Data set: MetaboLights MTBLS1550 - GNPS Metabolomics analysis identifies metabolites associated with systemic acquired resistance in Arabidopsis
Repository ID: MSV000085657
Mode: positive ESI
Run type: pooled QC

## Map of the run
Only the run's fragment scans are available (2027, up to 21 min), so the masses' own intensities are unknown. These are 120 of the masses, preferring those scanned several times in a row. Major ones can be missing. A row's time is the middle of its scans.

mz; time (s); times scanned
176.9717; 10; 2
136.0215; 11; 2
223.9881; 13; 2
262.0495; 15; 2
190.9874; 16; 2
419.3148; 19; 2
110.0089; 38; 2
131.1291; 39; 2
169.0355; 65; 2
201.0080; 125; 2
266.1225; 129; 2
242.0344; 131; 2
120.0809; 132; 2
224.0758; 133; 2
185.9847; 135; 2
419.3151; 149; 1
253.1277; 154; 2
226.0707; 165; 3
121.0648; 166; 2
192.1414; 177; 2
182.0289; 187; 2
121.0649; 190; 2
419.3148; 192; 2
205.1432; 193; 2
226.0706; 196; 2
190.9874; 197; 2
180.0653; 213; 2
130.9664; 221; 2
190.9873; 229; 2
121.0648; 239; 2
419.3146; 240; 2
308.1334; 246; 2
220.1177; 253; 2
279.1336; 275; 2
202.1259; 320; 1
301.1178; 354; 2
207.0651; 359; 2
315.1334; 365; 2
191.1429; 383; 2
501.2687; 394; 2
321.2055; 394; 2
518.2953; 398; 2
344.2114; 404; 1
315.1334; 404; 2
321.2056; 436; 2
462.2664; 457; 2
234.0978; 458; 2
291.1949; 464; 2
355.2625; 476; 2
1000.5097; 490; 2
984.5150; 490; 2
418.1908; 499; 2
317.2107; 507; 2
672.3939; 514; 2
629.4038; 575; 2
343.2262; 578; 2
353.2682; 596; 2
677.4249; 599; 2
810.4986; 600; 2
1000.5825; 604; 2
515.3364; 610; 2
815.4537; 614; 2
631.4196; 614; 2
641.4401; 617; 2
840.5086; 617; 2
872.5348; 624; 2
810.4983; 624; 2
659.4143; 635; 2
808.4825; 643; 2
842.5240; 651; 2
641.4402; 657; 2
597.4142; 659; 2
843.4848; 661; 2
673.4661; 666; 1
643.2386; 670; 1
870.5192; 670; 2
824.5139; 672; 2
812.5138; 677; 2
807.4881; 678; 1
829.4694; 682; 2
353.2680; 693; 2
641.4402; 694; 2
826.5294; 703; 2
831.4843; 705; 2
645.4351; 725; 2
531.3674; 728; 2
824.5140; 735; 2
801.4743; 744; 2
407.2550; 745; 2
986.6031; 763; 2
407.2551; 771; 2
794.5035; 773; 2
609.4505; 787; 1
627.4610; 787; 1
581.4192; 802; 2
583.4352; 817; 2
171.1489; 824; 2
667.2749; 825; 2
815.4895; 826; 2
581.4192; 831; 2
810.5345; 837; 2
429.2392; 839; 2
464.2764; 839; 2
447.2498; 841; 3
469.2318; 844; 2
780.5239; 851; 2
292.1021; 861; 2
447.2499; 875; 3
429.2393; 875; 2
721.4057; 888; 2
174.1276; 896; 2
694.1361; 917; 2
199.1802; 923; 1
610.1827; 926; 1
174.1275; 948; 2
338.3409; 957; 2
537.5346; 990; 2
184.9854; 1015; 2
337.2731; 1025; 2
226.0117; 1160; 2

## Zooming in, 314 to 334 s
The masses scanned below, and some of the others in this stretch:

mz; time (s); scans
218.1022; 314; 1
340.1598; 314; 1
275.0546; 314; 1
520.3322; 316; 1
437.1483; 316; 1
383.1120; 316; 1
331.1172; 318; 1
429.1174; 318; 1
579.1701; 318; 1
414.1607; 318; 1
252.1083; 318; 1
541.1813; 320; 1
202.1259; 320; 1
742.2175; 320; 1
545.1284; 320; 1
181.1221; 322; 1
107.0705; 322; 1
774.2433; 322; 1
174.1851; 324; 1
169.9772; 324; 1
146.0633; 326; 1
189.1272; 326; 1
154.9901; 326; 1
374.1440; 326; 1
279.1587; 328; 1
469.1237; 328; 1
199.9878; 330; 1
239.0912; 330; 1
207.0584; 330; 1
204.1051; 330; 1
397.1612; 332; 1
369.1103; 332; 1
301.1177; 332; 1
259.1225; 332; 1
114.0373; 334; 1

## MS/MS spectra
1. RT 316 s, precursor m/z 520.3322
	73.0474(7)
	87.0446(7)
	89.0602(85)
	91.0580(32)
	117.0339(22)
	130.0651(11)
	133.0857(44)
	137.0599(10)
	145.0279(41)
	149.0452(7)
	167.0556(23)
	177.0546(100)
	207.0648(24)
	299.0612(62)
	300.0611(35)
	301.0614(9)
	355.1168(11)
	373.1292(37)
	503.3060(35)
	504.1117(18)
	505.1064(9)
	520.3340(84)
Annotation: [M+NH4]+ of C22H46O12, probably undecaethylene glycol, OCCOCCOCCOCCOCCOCCOCCOCCOCCOCCOCCO. (p = 0.82). Class: Organooxygen compounds.
Peaks:
  m/z 87.0446 C4H7O2+
  m/z 89.0602 C4H9O2+
  m/z 117.0339 C8H5O+
  m/z 133.0857 C6H13O3+
  m/z 137.0599 C8H9O2+
  m/z 145.0279 C9H5O2+
  m/z 149.0452 C5H9O5+
  m/z 167.0556 C5H11O6+
  m/z 177.0546 C10H9O3+
  m/z 207.0648 C11H11O4+
  m/z 503.3060 C22H47O12+
  m/z 520.3340 C22H50NO12+ (precursor)
Candidates for C22H46O12 [M+NH4]+, with the chance of each:
  undecaethylene glycol, OCCOCCOCCOCCOCCOCCOCCOCCOCCOCCOCCO, p=0.82
  something else, p=0.18

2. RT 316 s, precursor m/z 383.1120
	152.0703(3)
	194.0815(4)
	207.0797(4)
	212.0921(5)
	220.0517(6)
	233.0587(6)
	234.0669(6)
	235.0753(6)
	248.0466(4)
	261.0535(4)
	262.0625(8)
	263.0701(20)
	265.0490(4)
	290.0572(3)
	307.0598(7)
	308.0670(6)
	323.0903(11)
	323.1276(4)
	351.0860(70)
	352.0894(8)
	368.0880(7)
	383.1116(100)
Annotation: C21H19O7+; most likely C21H18O7 as [M+H]+. No structure assigned. (p = 0.84).
Peaks:
  m/z 235.0753 C16H11O2+
  m/z 262.0625 C17H10O3+•
  m/z 263.0701 C17H11O3+
  m/z 307.0598 C18H11O5+
  m/z 351.0860 C20H15O6+
  m/z 383.1116 C21H19O7+ (precursor)

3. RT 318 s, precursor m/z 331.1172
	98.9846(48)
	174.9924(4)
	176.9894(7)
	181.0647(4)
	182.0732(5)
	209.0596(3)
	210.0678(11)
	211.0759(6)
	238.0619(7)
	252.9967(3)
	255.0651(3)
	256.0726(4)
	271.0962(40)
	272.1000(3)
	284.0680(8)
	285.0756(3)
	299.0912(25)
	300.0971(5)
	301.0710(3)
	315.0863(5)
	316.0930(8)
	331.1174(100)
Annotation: Tentative composition C18H19O6+. (p = 0.79).
Peaks:
  m/z 181.0647 C13H9O+
  m/z 182.0732 C13H10O+•
  m/z 209.0596 C14H9O2+
  m/z 210.0678 C14H10O2+•
  m/z 211.0759 C14H11O2+
  m/z 255.0651 C15H11O4+
  m/z 271.0962 C16H15O4+
  m/z 284.0680 C16H12O5+•
  m/z 285.0756 C16H13O5+
  m/z 299.0912 C17H15O5+
  m/z 301.0710 C16H13O6+
  m/z 315.0863 C17H15O6+
  m/z 331.1174 C18H19O6+ (precursor)

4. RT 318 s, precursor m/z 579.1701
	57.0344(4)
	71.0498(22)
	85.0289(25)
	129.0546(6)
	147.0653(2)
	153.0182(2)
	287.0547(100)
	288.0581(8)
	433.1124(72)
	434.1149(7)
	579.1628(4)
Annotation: [M+H]+ of C27H30O14; a weak lead is Kaempferitrin, CC1OC(Oc2cc(O)c3c(=O)c(OC4OC(C)C(O)C(O)C4O)c(-c4ccc(O)cc4)oc3c2)C(O)C(O)C1O or something close to it.

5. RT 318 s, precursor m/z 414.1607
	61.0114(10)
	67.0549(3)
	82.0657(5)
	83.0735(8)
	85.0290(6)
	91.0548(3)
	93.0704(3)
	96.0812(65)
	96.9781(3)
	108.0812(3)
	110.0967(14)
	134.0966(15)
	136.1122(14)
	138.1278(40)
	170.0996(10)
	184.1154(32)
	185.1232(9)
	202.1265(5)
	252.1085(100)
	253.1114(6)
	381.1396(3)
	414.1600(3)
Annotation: C16H32NO7S2+; most likely C16H31NO7S2 as [M+H]+. No structure assigned. (p = 0.76). Class: Organooxygen compounds.
Peaks:
  m/z 61.0114 C2H5S+
  m/z 82.0657 C5H8N+
  m/z 85.0290 C4H5O2+
  m/z 96.0812 C6H10N+
  m/z 110.0967 C7H12N+
  m/z 134.0966 C9H12N+
  m/z 136.1122 C9H14N+
  m/z 138.1278 C9H16N+
  m/z 170.0996 C9H16NS+
  m/z 184.1154 C10H18NS+
  m/z 202.1265 C10H20NOS+
  m/z 414.1600 C16H32NO7S2+ (precursor)
Candidates for C16H31NO7S2 [M+H]+, with the chance of each:
  CS(=O)CCCCCCCCC(=NO)SC1OC(CO)C(O)C(O)C1O, p=0.15
  something else, p=0.85

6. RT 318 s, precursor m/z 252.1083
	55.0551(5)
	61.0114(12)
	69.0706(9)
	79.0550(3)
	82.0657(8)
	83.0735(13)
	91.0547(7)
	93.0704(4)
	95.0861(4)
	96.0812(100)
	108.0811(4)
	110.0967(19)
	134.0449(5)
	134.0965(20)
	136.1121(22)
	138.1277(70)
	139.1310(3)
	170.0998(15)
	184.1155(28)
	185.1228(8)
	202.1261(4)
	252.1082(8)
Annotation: Small ions: 82.0657 C5H8N+. Formula candidates: C10H22NO2S2+, score 0.26. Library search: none.

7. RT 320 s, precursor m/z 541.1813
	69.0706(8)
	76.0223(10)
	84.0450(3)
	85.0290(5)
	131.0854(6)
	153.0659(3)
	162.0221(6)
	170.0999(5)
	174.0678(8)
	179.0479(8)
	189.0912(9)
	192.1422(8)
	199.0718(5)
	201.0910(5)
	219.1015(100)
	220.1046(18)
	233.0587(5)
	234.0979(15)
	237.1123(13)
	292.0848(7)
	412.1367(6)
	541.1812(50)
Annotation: C20H37N4O7S3+; most likely C20H36N4O7S3 as [M+H]+. No structure assigned. This scan alone may not settle the call. (p = 0.72).
Peaks:
  m/z 69.0706 C5H9+
  m/z 76.0223 C2H6NS+
  m/z 85.0290 C4H5O2+
  m/z 131.0854 C10H11+
  m/z 162.0221 C5H8NO3S+
  m/z 170.0999 C9H16NS+
  m/z 189.0912 C12H13O2+
  m/z 192.1422 C9H22NOS+
  m/z 199.0718 C8H11N2O4+
  m/z 201.0910 C13H13O2+
  m/z 219.1015 C13H15O3+
  m/z 237.1123 C13H17O4+
  m/z 412.1367 C18H26N3O4S2+
  m/z 541.1812 C20H37N4O7S3+ (precursor)

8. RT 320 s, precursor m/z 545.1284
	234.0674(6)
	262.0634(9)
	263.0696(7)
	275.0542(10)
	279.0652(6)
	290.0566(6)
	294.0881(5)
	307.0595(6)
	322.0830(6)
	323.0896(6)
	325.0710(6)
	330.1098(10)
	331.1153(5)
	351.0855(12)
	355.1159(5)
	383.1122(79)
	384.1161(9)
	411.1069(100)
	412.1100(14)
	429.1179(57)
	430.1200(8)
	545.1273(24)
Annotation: Tentative composition C26H25O13+. (p = 0.85).
Peaks:
  m/z 279.0652 C17H11O4+
  m/z 325.0710 C18H13O6+
  m/z 330.1098 C18H18O6+•
  m/z 383.1122 C21H19O7+
  m/z 429.1179 C22H21O9+
  m/z 545.1273 C26H25O13+ (precursor)

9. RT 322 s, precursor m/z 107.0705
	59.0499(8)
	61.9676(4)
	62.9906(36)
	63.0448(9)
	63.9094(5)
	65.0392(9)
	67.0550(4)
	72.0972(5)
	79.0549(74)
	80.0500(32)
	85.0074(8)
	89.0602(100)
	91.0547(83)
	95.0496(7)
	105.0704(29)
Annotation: [M+H]+ of C4H10O3, probably Diethylene glycol, OCCOCCO.

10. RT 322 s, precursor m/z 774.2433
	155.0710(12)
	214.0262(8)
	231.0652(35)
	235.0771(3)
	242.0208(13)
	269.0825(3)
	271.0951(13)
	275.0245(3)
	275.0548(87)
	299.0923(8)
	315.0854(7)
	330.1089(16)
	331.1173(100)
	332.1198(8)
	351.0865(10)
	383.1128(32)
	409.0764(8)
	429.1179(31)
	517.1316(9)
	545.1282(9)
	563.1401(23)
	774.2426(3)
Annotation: Tentative composition C33H44NO20+. (p = 0.70).
Peaks:
  m/z 155.0710 C8H11O3+
  m/z 231.0652 C13H11O4+
  m/z 275.0548 C14H11O6+
  m/z 299.0923 C17H15O5+
  m/z 331.1173 C18H19O6+
  m/z 351.0865 C20H15O6+
  m/z 383.1128 C21H19O7+
  m/z 409.0764 C18H17O11+
  m/z 429.1179 C22H21O9+
  m/z 563.1401 C26H27O14+
  m/z 774.2426 C33H44NO20+ (precursor)

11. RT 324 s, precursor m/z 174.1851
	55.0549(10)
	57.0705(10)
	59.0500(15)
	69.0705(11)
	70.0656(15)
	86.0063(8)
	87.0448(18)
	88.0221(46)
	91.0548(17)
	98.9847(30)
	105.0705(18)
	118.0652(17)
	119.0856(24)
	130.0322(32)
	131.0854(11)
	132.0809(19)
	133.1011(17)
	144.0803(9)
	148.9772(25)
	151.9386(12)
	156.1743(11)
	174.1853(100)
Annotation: Tentative composition C10H24NO+.

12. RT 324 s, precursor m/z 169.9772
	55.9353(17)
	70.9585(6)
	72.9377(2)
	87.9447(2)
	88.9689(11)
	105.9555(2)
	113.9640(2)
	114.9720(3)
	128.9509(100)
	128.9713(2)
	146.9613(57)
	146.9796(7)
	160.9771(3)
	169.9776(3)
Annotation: Reads as inorganic or metal-containing ion. (p = 0.80)

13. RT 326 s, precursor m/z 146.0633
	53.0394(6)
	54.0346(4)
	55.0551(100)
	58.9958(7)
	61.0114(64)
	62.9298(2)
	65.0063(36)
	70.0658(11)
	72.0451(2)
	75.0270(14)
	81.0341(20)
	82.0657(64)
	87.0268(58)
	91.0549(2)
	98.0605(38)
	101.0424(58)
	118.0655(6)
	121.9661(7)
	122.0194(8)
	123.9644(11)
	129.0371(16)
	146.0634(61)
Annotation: [M+H]+ of C6H11NOS; best candidate, uncertain: 5-methylsulfinylpentyl nitrile, C[S+]([O-])CCCCC#N. (p = 0.66). Class: Sulfoxides.
Peaks:
  m/z 53.0394 C4H5+
  m/z 55.0551 C4H7+
  m/z 58.9958 C2H3S+
  m/z 61.0114 C2H5S+
  m/z 65.0063 CH5OS+
  m/z 70.0658 C4H8N+
  m/z 75.0270 C3H7S+
  m/z 81.0341 C5H5O+
  m/z 82.0657 C5H8N+
  m/z 87.0268 C4H7S+
  m/z 98.0605 C5H8NO+
  m/z 101.0424 C5H9S+
  m/z 129.0371 C6H9OS+
  m/z 146.0634 C6H12NOS+ (precursor)
Candidates for C6H11NOS [M+H]+, with the chance of each:
  5-methylsulfinylpentyl nitrile, C[S+]([O-])CCCCC#N, p=0.66
  something else, p=0.34

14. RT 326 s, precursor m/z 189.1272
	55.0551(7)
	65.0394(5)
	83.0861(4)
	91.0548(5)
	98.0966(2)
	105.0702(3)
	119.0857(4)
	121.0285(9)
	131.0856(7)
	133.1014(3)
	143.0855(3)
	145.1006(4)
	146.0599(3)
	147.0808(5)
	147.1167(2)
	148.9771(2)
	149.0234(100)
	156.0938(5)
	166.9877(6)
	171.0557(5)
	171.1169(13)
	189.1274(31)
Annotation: Composition C13H17O+; not identified further. Much of the strong signal is not assigned to this ion.

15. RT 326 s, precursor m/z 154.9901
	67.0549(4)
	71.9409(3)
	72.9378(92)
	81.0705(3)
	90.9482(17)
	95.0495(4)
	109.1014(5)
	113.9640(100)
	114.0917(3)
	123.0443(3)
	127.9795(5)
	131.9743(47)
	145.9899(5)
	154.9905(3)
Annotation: Reads as inorganic or metal-containing ion. (p = 0.80)

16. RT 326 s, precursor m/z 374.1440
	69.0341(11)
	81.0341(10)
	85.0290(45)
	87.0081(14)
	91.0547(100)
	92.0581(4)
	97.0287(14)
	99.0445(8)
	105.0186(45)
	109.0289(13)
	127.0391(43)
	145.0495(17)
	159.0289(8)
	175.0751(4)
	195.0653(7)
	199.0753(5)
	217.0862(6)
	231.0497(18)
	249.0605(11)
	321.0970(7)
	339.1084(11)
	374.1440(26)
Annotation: [M+NH4]+ of C16H20O9; a weak lead is O=C(O)CC(=O)OCC1OC(OCc2ccccc2)C(O)C(O)C1O or something close to it. (p = 0.55). Class: Organooxygen compounds.
Peaks:
  m/z 69.0341 C4H5O+
  m/z 81.0341 C5H5O+
  m/z 85.0290 C4H5O2+
  m/z 87.0081 C3H3O3+
  m/z 91.0547 C7H7+
  m/z 97.0287 C5H5O2+
  m/z 99.0445 C5H7O2+
  m/z 105.0186 C3H5O4+
  m/z 109.0289 C6H5O2+
  m/z 127.0391 C6H7O3+
  m/z 145.0495 C6H9O4+
  m/z 159.0289 C6H7O5+
  m/z 175.0751 C11H11O2+
  m/z 195.0653 C10H11O4+
  m/z 199.0753 C13H11O2+
  m/z 217.0862 C13H13O3+
  m/z 231.0497 C9H11O7+
  m/z 249.0605 C9H13O8+
  m/z 321.0970 C16H17O7+
  m/z 339.1084 C16H19O8+
  m/z 374.1440 C16H24NO9+ (precursor)

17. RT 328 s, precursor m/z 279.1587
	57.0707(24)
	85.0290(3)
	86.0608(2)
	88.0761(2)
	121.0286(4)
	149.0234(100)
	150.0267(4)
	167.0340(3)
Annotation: C16H23O4+; most likely C16H22O4 as [M+H]+. No structure assigned. (p = 0.99). Class: Benzene and substituted derivatives.
Peaks:
  m/z 57.0707 C4H9+
  m/z 121.0286 C7H5O2+
  m/z 149.0234 C8H5O3+

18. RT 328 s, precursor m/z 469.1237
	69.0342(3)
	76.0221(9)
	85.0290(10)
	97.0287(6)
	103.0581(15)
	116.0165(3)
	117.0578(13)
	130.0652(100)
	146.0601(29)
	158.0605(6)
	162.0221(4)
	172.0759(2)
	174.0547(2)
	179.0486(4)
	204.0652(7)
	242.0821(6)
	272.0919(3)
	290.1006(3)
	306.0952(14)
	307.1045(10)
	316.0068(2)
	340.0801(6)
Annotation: C16H29N4O6S3+; most likely C16H28N4O6S3 as [M+H]+. No structure assigned. This scan alone may not settle the call. (p = 0.70).
Peaks:
  m/z 76.0221 C2H6NS+
  m/z 85.0290 C4H5O2+
  m/z 97.0287 C5H5O2+
  m/z 103.0581 C5H11S+
  m/z 117.0578 C8H7N+•
  m/z 130.0652 C9H8N+
  m/z 146.0601 C9H8NO+
  m/z 158.0605 C10H8NO+
  m/z 204.0652 C11H10NO3+
  m/z 242.0821 C14H12NO3+
  m/z 306.0952 C11H20N3O3S2+
  m/z 340.0801 C14H18N3O3S2+

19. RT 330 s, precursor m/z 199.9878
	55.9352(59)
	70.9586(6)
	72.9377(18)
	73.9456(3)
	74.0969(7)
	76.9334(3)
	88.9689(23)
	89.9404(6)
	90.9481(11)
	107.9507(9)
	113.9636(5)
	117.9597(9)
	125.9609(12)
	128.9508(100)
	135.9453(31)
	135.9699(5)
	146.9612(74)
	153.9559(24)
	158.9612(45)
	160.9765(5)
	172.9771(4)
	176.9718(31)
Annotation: Reads as inorganic or metal-containing ion. (p = 0.80)

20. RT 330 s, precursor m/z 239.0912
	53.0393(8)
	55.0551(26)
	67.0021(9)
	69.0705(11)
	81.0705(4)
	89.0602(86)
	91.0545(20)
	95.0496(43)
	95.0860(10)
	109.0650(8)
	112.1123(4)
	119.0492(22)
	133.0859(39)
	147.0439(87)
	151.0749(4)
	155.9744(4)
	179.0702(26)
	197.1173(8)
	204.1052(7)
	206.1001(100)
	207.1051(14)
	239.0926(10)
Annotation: C12H15O5+; most likely C12H14O5 as [M+H]+. No structure assigned. (p = 0.98).
Peaks:
  m/z 53.0393 C4H5+
  m/z 55.0551 C4H7+
  m/z 69.0705 C5H9+
  m/z 89.0602 C4H9O2+
  m/z 91.0545 C7H7+
  m/z 95.0496 C6H7O+
  m/z 95.0860 C7H11+
  m/z 109.0650 C7H9O+
  m/z 119.0492 C8H7O+
  m/z 147.0439 C9H7O2+
  m/z 179.0702 C10H11O3+
  m/z 239.0926 C12H15O5+ (precursor)

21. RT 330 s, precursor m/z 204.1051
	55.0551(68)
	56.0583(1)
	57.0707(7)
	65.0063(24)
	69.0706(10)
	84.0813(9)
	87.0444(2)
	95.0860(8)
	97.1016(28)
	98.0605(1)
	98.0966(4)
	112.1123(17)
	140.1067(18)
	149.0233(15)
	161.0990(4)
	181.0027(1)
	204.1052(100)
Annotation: Tentative composition C9H18NO2S+. (p = 0.53).
Peaks:
  m/z 55.0551 C4H7+
  m/z 57.0707 C4H9+
  m/z 65.0063 CH5OS+
  m/z 69.0706 C5H9+
  m/z 84.0813 C5H10N+
  m/z 95.0860 C7H11+
  m/z 97.1016 C7H13+
  m/z 98.0966 C6H12N+
  m/z 112.1123 C7H14N+
  m/z 140.1067 C8H14NO+
  m/z 161.0990 C8H17OS+
  m/z 204.1052 C9H18NO2S+ (precursor)

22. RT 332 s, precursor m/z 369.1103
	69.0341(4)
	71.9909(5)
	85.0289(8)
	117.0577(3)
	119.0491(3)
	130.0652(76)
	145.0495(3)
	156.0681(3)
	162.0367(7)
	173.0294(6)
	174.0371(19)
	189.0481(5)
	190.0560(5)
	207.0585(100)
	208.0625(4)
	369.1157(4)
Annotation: [M+H]+ of C16H20N2O6S, probably 3-Indolylmethyldesulfoglucosinolate, OCC1OC(SC(Cc2c[nH]c3ccccc23)=NO)C(O)C(O)C1O. (p = 0.78).
Peaks:
  m/z 71.9909 C2H2NS+
  m/z 85.0289 C4H5O2+
  m/z 130.0652 C9H8N+ indolylmethyl (quinolinium)
  m/z 162.0367 C9H8NS+
  m/z 174.0371 C10H8NS+
  m/z 189.0481 C10H9N2S+
  m/z 207.0585 C10H11N2OS+
  m/z 369.1157 C16H21N2O6S+ (precursor)
Candidates for C16H20N2O6S [M+H]+, with the chance of each:
  3-Indolylmethyldesulfoglucosinolate, OCC1OC(SC(Cc2c[nH]c3ccccc23)=NO)C(O)C(O)C1O, p=0.78
  something else, p=0.22

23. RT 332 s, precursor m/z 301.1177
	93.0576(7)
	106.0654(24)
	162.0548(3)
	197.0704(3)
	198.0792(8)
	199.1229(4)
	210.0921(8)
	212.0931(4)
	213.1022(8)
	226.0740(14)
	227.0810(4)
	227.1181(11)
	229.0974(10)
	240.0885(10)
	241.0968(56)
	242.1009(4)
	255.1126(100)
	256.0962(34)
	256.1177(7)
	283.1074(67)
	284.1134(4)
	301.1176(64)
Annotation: C16H17N2O4+; most likely C16H16N2O4 as [M+H]+. No structure assigned. (p = 0.87).
Peaks:
  m/z 106.0654 C7H8N+
  m/z 199.1229 C13H15N2+
  m/z 210.0921 C14H12NO+
  m/z 212.0931 C10H14NO4+
  m/z 213.1022 C13H13N2O+
  m/z 226.0740 C13H10N2O2+•
  m/z 227.1181 C14H15N2O+
  m/z 229.0974 C13H13N2O2+
  m/z 241.0968 C14H13N2O2+
  m/z 255.1126 C15H15N2O2+
  m/z 301.1176 C16H17N2O4+ (precursor)
Candidates for C16H16N2O4 [M+H]+, with the chance of each:
  C=CC1=C(C)C(=CC2=NC(=O)C(CCC(=O)O)=C2C)NC1=O, p=0.10
  something else, p=0.90

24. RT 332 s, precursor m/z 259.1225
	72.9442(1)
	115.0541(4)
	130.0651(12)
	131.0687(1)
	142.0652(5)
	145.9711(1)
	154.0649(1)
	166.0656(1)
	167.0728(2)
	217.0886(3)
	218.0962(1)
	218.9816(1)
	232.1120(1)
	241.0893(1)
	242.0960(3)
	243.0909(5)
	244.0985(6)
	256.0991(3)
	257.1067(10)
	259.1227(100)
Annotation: Composition C18H15N2+; not identified further.

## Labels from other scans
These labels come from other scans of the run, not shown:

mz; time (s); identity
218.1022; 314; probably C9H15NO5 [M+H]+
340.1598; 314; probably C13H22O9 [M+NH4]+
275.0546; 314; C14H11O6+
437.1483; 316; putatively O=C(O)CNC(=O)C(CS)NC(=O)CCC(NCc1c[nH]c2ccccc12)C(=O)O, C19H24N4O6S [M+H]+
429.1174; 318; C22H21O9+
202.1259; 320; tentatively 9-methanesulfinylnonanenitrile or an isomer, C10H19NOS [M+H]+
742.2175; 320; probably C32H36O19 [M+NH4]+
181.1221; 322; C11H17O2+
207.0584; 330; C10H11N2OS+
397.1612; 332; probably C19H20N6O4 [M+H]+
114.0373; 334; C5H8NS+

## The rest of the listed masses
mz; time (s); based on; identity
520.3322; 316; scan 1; likely undecaethylene glycol, C22H46O12 [M+NH4]+, usually a lab contaminant
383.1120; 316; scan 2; probably C21H18O7 [M+H]+
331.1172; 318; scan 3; tentatively C18H19O6+
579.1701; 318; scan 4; tentatively Kaempferitrin or an isomer, C27H30O14 [M+H]+
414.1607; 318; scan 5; probably C16H31NO7S2 [M+H]+
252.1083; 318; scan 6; no label
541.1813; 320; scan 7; probably C20H36N4O7S3 [M+H]+
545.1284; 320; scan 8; tentatively C26H25O13+
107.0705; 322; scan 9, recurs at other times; likely Diethylene glycol, C4H10O3 [M+H]+, usually a lab contaminant (perhaps background, or a peak's tail)
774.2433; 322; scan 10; tentatively C33H44NO20+
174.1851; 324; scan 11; tentatively C10H24NO+
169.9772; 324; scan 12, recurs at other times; probably an inorganic or metal-containing ion (perhaps background, or a peak's tail)
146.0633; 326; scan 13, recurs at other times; tentatively 5-methylsulfinylpentyl nitrile, C6H11NOS [M+H]+ (perhaps background, or a peak's tail)
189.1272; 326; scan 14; probably C13H17O+ (the spectrum may be mixed)
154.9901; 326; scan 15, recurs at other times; probably an inorganic or metal-containing ion (perhaps background, or a peak's tail)
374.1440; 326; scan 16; tentatively O=C(O)CC(=O)OCC1OC(OCc2ccccc2)C(O)C(O)C1O or an isomer, C16H20O9 [M+NH4]+
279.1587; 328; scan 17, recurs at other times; probably C16H22O4 [M+H]+ (perhaps background, or a peak's tail)
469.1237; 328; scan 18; probably C16H28N4O6S3 [M+H]+
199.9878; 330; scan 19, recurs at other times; probably an inorganic or metal-containing ion (perhaps background, or a peak's tail)
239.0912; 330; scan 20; probably C12H14O5 [M+H]+
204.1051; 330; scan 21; tentatively C9H18NO2S+
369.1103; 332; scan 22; likely 3-Indolylmethyldesulfoglucosinolate, C16H20N2O6S [M+H]+
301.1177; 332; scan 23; probably C16H16N2O4 [M+H]+
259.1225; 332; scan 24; probably C18H15N2+